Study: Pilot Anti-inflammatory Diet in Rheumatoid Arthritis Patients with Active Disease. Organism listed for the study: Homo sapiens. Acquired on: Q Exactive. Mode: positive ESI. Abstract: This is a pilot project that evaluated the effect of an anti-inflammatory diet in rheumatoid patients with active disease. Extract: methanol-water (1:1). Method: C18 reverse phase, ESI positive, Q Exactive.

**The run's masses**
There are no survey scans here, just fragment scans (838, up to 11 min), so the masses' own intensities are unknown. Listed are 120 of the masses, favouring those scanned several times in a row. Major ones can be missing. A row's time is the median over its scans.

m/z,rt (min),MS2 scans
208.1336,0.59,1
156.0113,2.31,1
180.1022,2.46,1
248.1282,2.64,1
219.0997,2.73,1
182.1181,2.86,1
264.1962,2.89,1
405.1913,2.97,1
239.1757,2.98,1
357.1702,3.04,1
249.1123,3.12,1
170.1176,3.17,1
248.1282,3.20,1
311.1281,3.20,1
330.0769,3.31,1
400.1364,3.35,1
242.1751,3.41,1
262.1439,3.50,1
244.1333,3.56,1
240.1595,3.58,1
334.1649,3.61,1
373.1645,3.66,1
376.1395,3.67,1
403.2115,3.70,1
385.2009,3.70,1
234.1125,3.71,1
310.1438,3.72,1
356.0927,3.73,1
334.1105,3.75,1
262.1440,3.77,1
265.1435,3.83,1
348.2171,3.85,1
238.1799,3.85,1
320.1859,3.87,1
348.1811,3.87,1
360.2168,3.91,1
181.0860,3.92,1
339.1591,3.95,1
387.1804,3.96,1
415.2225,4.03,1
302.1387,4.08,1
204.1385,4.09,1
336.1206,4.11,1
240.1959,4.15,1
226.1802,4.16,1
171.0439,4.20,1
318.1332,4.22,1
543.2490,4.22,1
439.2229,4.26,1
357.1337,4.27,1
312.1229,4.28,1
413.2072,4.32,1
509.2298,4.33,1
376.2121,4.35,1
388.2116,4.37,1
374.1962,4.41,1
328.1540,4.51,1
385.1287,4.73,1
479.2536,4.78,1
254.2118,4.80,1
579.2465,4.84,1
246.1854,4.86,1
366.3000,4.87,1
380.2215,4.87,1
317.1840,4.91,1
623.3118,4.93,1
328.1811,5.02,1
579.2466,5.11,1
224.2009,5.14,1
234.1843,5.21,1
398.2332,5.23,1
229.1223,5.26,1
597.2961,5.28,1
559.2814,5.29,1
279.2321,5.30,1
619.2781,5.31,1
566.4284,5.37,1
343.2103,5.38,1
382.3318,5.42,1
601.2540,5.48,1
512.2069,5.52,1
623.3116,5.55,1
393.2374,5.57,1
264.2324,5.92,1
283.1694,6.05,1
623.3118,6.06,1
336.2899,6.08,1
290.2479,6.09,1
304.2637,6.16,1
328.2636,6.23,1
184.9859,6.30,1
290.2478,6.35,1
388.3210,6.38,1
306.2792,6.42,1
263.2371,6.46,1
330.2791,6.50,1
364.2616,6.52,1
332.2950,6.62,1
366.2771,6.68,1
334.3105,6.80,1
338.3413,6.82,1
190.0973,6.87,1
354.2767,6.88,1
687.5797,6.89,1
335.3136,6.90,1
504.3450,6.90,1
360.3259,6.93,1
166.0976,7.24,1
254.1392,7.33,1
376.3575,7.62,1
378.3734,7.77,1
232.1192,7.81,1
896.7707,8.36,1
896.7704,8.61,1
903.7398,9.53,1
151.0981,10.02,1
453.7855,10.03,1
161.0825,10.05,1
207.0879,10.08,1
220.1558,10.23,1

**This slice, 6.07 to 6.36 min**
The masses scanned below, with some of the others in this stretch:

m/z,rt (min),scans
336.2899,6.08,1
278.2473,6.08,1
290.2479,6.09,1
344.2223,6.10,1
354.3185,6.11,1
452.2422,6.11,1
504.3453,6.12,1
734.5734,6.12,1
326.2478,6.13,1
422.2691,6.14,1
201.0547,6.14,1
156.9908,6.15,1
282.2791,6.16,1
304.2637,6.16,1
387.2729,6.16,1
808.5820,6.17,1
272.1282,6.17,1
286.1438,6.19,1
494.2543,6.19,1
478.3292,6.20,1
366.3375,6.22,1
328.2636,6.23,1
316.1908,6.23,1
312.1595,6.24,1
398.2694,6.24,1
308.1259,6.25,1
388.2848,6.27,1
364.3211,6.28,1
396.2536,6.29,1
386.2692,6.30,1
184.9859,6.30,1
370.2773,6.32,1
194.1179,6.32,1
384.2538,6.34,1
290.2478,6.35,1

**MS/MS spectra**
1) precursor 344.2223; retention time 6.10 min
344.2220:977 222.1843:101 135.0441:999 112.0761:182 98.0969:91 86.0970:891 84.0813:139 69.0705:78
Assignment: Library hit: Piperolein B; C21H29NO3; [M+H]+; O=C(CCCCCCC=Cc1ccc2c(c1)OCO2)N1CCCCC1.
Peaks: 344.2220 C21H30NO3+ precursor; 135.0441 C8H7O2+; 112.0761 C6H10NO+ (*C(=O)N1CCCCC1); 98.0969 C6H12N+; 86.0970 C5H12N+ (*N1CCCCC1); 84.0813 C5H10N+ tetrahydropyridinium (piperidine type); 69.0705 C5H9+

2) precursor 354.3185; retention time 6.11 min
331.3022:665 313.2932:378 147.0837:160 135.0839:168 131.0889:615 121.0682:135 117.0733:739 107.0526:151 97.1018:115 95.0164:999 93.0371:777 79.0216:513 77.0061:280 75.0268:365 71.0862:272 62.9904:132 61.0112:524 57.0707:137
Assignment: By mass alone: 97.1018 C7H13+, 71.0862 C5H11+.

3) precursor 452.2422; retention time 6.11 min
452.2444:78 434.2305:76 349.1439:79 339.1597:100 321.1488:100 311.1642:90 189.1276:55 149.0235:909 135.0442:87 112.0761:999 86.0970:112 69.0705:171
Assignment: By mass alone: 112.0761 C6H10NO+, 86.0970 C5H12N+, 69.0705 C5H9+. Ranked ion formulas (unconfirmed): C19H38N3O7S+, score 0.13.

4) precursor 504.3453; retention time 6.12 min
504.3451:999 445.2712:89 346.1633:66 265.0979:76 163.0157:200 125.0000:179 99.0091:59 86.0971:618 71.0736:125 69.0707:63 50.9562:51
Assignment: Tentative composition C26H51NO6P+. Estimated probability 0.84.
Peaks: 504.3451 C26H51NO6P+ precursor; 445.2712 C23H42O6P+ (loss of C3H9N); 163.0157 C5H8O4P+; 125.0000 C2H6O4P+; 86.0971 C5H12N+; 69.0707 C5H9+

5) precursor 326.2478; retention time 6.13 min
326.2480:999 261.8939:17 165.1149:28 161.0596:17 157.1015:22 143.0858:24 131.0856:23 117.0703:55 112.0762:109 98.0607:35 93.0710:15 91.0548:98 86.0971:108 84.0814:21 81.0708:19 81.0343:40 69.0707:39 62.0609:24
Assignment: Tentative composition C22H32NO+. Estimated probability 0.89.
Peaks: 326.2480 C22H32NO+ precursor; 165.1149 C10H15NO+•; 157.1015 C12H13+; 143.0858 C11H11+; 131.0856 C10H11+; 117.0703 C9H9+; 112.0762 C6H10NO+; 98.0607 C5H8NO+; 93.0710 C7H9+; 91.0548 C7H7+; 86.0971 C5H12N+; 84.0814 C5H10N+; 81.0708 C6H9+; 81.0343 C5H5O+; 69.0707 C5H9+; 62.0609 C2H8NO+
Ranked candidates for C22H31NO [M+H]+: 11-phenyl-1-piperidin-1-ylundeca-2,4-dien-1-one, O=C(C=CC=CCCCCCCc1ccccc1)N1CCCCC1 (0.19); none of these (0.81)

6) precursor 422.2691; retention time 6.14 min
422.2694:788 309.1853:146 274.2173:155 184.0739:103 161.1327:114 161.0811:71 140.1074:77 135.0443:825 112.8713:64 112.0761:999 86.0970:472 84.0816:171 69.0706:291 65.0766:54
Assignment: C27H36NO3+; most likely C27H35NO3 as [M+H]+. No structure assigned. Estimated probability 0.75.
Peaks: 422.2694 C27H36NO3+ precursor; 309.1853 C21H25O2+; 274.2173 C18H28NO+; 161.1327 C12H17+; 140.1074 C8H14NO+; 135.0443 C8H7O2+; 112.0761 C6H10NO+; 86.0970 C5H12N+; 84.0816 C5H10N+; 69.0706 C5H9+
Ranked candidates for C27H35NO3 [M+H]+: CC(C)=CCCC1=CCC(C=Cc2ccc3c(c2)OCO3)C(C(=O)N2CCCCC2)C1 (in silico) (0.10); none of these (0.90)

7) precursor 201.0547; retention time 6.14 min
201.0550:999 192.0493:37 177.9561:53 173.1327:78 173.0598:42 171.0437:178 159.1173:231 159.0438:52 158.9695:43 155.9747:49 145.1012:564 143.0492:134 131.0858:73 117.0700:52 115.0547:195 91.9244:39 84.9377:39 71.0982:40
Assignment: The ion is C12H9O3+.

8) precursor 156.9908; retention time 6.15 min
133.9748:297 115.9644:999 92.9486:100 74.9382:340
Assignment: Likely inorganic or metal-containing ion. Estimated probability 0.80.

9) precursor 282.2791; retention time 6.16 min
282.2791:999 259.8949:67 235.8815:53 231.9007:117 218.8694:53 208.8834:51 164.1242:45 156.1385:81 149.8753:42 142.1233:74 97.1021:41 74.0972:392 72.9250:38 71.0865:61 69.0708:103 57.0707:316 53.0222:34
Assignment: C18H36NO+; most likely C18H35NO as [M+H]+. No structure assigned. Estimated probability 0.86.
Peaks: 282.2791 C18H36NO+ precursor; 156.1385 C9H18NO+; 142.1233 C8H16NO+; 97.1021 C7H13+; 74.0972 C4H12N+; 71.0865 C5H11+; 69.0708 C5H9+; 57.0707 C4H9+

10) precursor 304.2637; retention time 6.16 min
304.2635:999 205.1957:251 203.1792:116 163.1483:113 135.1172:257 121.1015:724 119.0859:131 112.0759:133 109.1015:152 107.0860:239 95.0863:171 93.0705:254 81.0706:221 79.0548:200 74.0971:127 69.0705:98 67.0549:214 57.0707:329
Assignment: Tentatively the lipid FA 16:4 amide of isobutylamine (C20H33NO, [M+H]+). Estimated probability 0.56.
Peaks: 304.2635 C20H34NO+ precursor; 205.1957 C15H25+ (loss of C5H9NO); 203.1792 C15H23+; 163.1483 C12H19+; 135.1172 C10H15+; 121.1015 C9H13+; 119.0859 C9H11+; 112.0759 C6H10NO+; 109.1015 C8H13+; 107.0860 C8H11+; 95.0863 C7H11+; 93.0705 C7H9+; 81.0706 C6H9+; 79.0548 C6H7+; 74.0971 C4H12N+; 69.0705 C5H9+; 67.0549 C5H7+; 57.0707 C4H9+

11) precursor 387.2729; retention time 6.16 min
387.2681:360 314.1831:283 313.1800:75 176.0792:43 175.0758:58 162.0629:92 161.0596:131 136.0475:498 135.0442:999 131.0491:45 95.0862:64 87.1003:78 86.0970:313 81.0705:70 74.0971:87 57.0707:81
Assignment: By mass alone: 95.0862 C7H11+, 86.0970 C5H12N+, 81.0705 C6H9+, 74.0971 C4H12N+. Commonly read as 86.0970 (leucine or isoleucine immonium), though other structures fit.

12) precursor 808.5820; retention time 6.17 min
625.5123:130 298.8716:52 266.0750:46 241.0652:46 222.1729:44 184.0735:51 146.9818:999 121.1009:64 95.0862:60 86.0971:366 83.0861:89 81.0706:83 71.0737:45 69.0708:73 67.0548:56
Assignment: C44H84NNaO8P+; most likely C44H84NO8P as [M+Na]+. No structure assigned. Estimated probability 0.83.
Peaks: 146.9818 C2H5NaO4P+; 121.1009 C9H13+; 95.0862 C7H11+; 86.0971 C5H12N+; 83.0861 C6H11+; 81.0706 C6H9+; 69.0708 C5H9+; 67.0548 C5H7+

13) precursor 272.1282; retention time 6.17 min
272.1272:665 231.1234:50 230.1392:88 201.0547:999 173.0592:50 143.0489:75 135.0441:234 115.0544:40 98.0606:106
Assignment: Level 3: C16H17NO3 | [M+H]+ | Piperyline or isomer | O=C(C=CC=Cc1ccc2c(c1)OCO2)N1CCCC1.
Peaks: 272.1272 C16H18NO3+ precursor; 201.0547 C12H9O3+ (loss of C4H9N); 173.0592 C11H9O2+ (loss of C5H9NO); 143.0489 C10H7O+; 135.0441 C8H7O2+; 115.0544 C9H7+; 98.0606 C5H8NO+

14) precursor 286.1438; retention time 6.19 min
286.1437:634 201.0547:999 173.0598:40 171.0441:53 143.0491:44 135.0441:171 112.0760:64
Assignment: Piperine, C17H19NO3, [M+H]+, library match (level 2). SMILES O=C(C=CC=Cc1ccc2c(c1)OCO2)N1CCCCC1.
Peaks: 286.1437 C17H20NO3+ precursor; 201.0547 C12H9O3+ (*C(=O)C=CC=Cc1ccc2c(c1)OCO2); 173.0598 C11H9O2+ (*C=CC=Cc1ccc2c(c1)OCO2); 171.0441 C11H7O2+; 143.0491 C10H7O+; 135.0441 C8H7O2+; 112.0760 C6H10NO+ (*C(=O)N1CCCCC1)

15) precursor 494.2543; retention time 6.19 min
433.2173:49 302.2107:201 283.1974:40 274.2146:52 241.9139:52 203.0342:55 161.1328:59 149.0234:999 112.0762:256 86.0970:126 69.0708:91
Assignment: By mass alone: 161.1328 C12H17+, 112.0762 C6H10NO+, 86.0970 C5H12N+. Ranked ion formulas (unconfirmed): C24H41NNaO6S+, score 0.17.

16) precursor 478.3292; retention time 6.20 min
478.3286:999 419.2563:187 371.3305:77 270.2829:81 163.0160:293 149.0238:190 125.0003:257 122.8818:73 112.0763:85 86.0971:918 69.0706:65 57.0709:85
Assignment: The ion is C24H49NO6P+. Estimated probability 1.00.
Peaks: 478.3286 C24H49NO6P+ precursor; 419.2563 C21H40O6P+ (loss of C3H9N); 163.0160 C5H8O4P+; 149.0238 C8H5O3+; 125.0003 C2H6O4P+; 112.0763 C6H10NO+; 86.0971 C5H12N+; 69.0706 C5H9+; 57.0709 C4H9+

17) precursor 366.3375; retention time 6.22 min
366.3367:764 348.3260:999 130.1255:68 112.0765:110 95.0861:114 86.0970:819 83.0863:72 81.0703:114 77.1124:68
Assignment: Tentatively the lipid FA 18:1;O amide of piperidine (C23H43NO2, [M+H]+). Estimated probability 0.58.
Peaks: 366.3367 C23H44NO2+ precursor; 348.3260 C23H42NO+ (loss of H2O); 112.0765 C6H10NO+; 95.0861 C7H11+; 86.0970 C5H12N+; 83.0863 C6H11+; 81.0703 C6H9+

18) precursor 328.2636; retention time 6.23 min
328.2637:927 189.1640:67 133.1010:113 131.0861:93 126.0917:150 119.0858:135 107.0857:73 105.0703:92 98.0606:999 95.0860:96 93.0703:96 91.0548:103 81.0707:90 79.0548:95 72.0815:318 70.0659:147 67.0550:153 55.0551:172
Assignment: Tentatively the lipid FA 18:5 amide of pyrrolidine (C22H33NO, [M+H]+). Estimated probability 0.70.
Peaks: 328.2637 C22H34NO+ precursor; 189.1640 C14H21+; 133.1010 C10H13+; 131.0861 C10H11+; 126.0917 C7H12NO+; 119.0858 C9H11+; 107.0857 C8H11+; 105.0703 C8H9+; 98.0606 C5H8NO+; 95.0860 C7H11+; 93.0703 C7H9+; 91.0548 C7H7+; 81.0707 C6H9+; 79.0548 C6H7+; 72.0815 C4H10N+; 70.0659 C4H8N+; 67.0550 C5H7+; 55.0551 C4H7+

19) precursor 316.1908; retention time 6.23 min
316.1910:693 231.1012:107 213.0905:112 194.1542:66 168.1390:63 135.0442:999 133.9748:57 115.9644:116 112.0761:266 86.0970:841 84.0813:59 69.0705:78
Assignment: [M+H]+ of C19H25NO3. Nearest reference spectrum piperettine, C(=Cc1ccc2c(c1)OCO2)CCCCC(=O)N1CCCCC1; the fit is partial, so an isomer is as likely.
Peaks: 316.1910 C19H26NO3+ precursor; 231.1012 C14H15O3+ (loss of C5H11N); 213.0905 C14H13O2+; 194.1542 C12H20NO+; 135.0442 C8H7O2+; 112.0761 C6H10NO+; 86.0970 C5H12N+; 84.0813 C5H10N+

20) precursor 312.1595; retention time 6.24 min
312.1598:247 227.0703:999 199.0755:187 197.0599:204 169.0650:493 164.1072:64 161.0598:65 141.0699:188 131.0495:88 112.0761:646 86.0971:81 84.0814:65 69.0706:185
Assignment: Likely Piperettine, O=C(C=CC=CC=Cc1ccc2c(c1)OCO2)N1CCCCC1 (C19H21NO3, [M+H]+). Estimated probability 0.72.
Peaks: 312.1598 C19H22NO3+ precursor; 227.0703 C14H11O3+ (*C(=O)C=CC=CC=Cc1ccc2c(c1)OCO2); 199.0755 C13H11O2+ (*C=CC=CC=Cc1ccc2c(c1)OCO2); 197.0599 C13H9O2+; 169.0650 C12H9O+; 164.1072 C10H14NO+ (*C=CC=CC(=O)N1CCCCC1); 161.0598 C10H9O2+; 141.0699 C11H9+; 131.0495 C9H7O+; 112.0761 C6H10NO+ (*C(=O)N1CCCCC1); 86.0971 C5H12N+ (*N1CCCCC1); 84.0814 C5H10N+ tetrahydropyridinium (piperidine type); 69.0706 C5H9+
Ranked candidates for C19H21NO3 [M+H]+: Piperettine, O=C(C=CC=CC=Cc1ccc2c(c1)OCO2)N1CCCCC1 (0.72); none of these (0.28)

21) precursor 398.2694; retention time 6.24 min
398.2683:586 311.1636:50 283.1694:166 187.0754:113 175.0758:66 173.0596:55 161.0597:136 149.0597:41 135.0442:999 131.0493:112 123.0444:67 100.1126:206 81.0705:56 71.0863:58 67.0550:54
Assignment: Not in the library, but it fragments like guineensine (CC(C)CNC(=O)C=CC=CCCCCCCC=Cc1ccc2c(c1)OCO2) offset by +14.0157 = +CH2. (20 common, 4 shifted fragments) So [M+H]+ of C25H35NO3. Likely change: one more CH2 (methylated form or homolog).
Peaks: 398.2683 C25H36NO3+ precursor; 283.1694 C19H23O2+; 187.0754 C12H11O2+; 175.0758 C11H11O2+; 173.0596 C11H9O2+; 161.0597 C10H9O2+; 149.0597 C9H9O2+; 135.0442 C8H7O2+; 131.0493 C9H7O+; 123.0444 C7H7O2+; 100.1126 C6H14N+; 81.0705 C6H9+; 71.0863 C5H11+; 67.0550 C5H7+

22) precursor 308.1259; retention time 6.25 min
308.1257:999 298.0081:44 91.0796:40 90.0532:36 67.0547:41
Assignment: The ion is C17H19NNaO3+. Another ion of the same compound would help confirm this.

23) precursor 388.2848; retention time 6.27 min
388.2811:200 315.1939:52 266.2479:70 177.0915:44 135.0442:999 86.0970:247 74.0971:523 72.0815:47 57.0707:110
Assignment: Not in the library, but it fragments like guineensine (CC(C)CNC(=O)C=CC=CCCCCCCC=Cc1ccc2c(c1)OCO2) offset by +4.0313 = +H4. (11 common, 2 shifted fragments) Likely C24H37NO3, observed as [M+H]+. The link is tentative.
Peaks: 388.2811 C24H38NO3+ precursor; 177.0915 C11H13O2+; 135.0442 C8H7O2+; 86.0970 C5H12N+; 74.0971 C4H12N+; 57.0707 C4H9+

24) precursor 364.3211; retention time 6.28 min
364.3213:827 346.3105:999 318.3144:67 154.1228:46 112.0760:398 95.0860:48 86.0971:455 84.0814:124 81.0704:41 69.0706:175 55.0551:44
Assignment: Tentatively the lipid FA 18:2;O amide of piperidine (C23H41NO2, [M+H]+). Estimated probability 0.60.
Peaks: 364.3213 C23H42NO2+ precursor; 346.3105 C23H40NO+ (loss of H2O); 154.1228 C9H16NO+; 112.0760 C6H10NO+; 95.0860 C7H11+; 86.0971 C5H12N+; 84.0814 C5H10N+; 81.0704 C6H9+; 69.0706 C5H9+; 55.0551 C4H7+

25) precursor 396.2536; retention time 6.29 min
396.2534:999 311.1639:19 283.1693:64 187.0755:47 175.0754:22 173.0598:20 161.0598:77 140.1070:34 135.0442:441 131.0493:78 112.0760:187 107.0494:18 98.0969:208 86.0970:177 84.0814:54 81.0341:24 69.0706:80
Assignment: Putatively Piperchabamide c (C25H33NO3, [M+H]+): C(CCC=Cc1ccc2c(c1)OCO2)CCCC=CC=CC(=O)N1CCCCC1 Branching and double-bond position are not determined by this spectrum.
Peaks: 396.2534 C25H34NO3+ precursor; 187.0755 C12H11O2+; 175.0754 C11H11O2+; 173.0598 C11H9O2+; 161.0598 C10H9O2+; 140.1070 C8H14NO+; 135.0442 C8H7O2+; 131.0493 C9H7O+; 112.0760 C6H10NO+; 107.0494 C7H7O+; 98.0969 C6H12N+; 86.0970 C5H12N+; 84.0814 C5H10N+; 81.0341 C5H5O+; 69.0706 C5H9+

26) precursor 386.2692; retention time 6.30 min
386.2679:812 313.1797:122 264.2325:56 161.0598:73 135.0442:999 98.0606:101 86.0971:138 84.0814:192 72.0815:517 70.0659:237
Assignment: C24H36NO3+; most likely C24H35NO3 as [M+H]+. No structure assigned. Estimated probability 0.96. Likely class: Benzodioxoles.
Peaks: 386.2679 C24H36NO3+ precursor; 313.1797 C20H25O3+ (loss of C4H11N); 264.2325 C17H30NO+; 161.0598 C10H9O2+; 135.0442 C8H7O2+; 98.0606 C5H8NO+; 86.0971 C5H12N+; 84.0814 C5H10N+; 72.0815 C4H10N+; 70.0659 C4H8N+
Ranked candidates for C24H35NO3 [M+H]+: O=C(CCCCCCCCCCC=Cc1ccc2c(c1)OCO2)N1CCCC1 (0.52); none of these (0.48)

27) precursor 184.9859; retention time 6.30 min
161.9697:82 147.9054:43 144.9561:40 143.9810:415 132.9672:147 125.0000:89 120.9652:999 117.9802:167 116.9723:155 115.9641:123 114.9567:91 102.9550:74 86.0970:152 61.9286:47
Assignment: Likely inorganic or metal-containing ion. This scan alone may not settle the call. Estimated probability 0.78.

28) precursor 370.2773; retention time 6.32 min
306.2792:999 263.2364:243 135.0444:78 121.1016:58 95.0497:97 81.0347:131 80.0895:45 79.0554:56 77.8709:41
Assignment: By mass alone: 121.1016 C9H13+, 95.0497 C6H7O+. Ranked ion formulas (unconfirmed): C21H40NO2S+, score 0.09.

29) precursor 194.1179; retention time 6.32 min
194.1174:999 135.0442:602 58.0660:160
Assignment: Tentatively (4-carboxyphenyl)methyl-trimethylazanium, C[N+](C)(C)Cc1ccc(C(=O)O)cc1 (C11H16NO2, [M]+). Estimated probability 0.58.
Peaks: 194.1174 C11H16NO2+ precursor; 135.0442 C8H7O2+ (loss of C3H9N); 58.0660 C3H8N+
Ranked candidates for C11H16NO2 [M]+: (4-carboxyphenyl)methyl-trimethylazanium, C[N+](C)(C)Cc1ccc(C(=O)O)cc1 (0.58); (3-carboxyphenyl)methyl-trimethylazanium, C[N+](C)(C)Cc1cccc(C(=O)O)c1 (0.06); none of these (0.36)

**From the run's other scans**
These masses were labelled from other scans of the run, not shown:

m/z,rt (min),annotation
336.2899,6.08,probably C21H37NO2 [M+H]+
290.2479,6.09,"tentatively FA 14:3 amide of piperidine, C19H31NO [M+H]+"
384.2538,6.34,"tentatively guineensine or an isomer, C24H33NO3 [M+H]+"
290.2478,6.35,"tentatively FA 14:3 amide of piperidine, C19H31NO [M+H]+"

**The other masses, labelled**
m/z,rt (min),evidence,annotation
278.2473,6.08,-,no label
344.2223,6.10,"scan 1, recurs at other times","putatively Piperolein B, C21H29NO3 [M+H]+ (perhaps background, or a peak's tail)"
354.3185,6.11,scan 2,no label
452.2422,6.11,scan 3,no label
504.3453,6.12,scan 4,tentatively C26H51NO6P+
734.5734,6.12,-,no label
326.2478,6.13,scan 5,tentatively C22H32NO+
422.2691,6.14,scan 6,probably C27H35NO3 [M+H]+
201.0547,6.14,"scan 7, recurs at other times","probably C12H9O3+ (perhaps background, or a peak's tail)"
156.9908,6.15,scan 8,probably an inorganic or metal-containing ion
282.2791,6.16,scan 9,probably C18H35NO [M+H]+
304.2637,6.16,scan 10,"tentatively FA 16:4 amide of isobutylamine, C20H33NO [M+H]+"
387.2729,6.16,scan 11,no label
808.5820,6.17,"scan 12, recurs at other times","probably C44H84NO8P [M+Na]+ (perhaps background, or a peak's tail)"
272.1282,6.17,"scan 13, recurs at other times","tentatively Piperyline or an isomer, C16H17NO3 [M+H]+ (perhaps background, or a peak's tail)"
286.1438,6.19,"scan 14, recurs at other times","putatively Piperine, C17H19NO3 [M+H]+ (perhaps background, or a peak's tail)"
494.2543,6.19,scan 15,no label
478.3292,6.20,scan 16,C24H49NO6P+
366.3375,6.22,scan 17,"tentatively FA 18:1;O amide of piperidine, C23H43NO2 [M+H]+"
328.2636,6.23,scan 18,"tentatively FA 18:5 amide of pyrrolidine, C22H33NO [M+H]+"
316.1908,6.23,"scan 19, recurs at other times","tentatively piperettine or an isomer, C19H25NO3 [M+H]+ (perhaps background, or a peak's tail)"
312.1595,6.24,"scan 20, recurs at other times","likely Piperettine, C19H21NO3 [M+H]+ (perhaps background, or a peak's tail)"
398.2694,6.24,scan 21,probably C25H35NO3 [M+H]+
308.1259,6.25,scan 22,probably C17H19NNaO3+
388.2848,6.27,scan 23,probably C24H37NO3 [M+H]+
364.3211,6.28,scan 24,"tentatively FA 18:2;O amide of piperidine, C23H41NO2 [M+H]+"
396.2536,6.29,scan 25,"putatively Piperchabamide c or an isomer, C25H33NO3 [M+H]+"
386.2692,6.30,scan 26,probably C24H35NO3 [M+H]+
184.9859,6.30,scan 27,probably an inorganic or metal-containing ion
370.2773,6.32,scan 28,no label
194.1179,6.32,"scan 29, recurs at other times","tentatively (4-carboxyphenyl)methyl-trimethylazanium, C11H16NO2 [M]+, usually a lab contaminant (perhaps background, or a peak's tail)"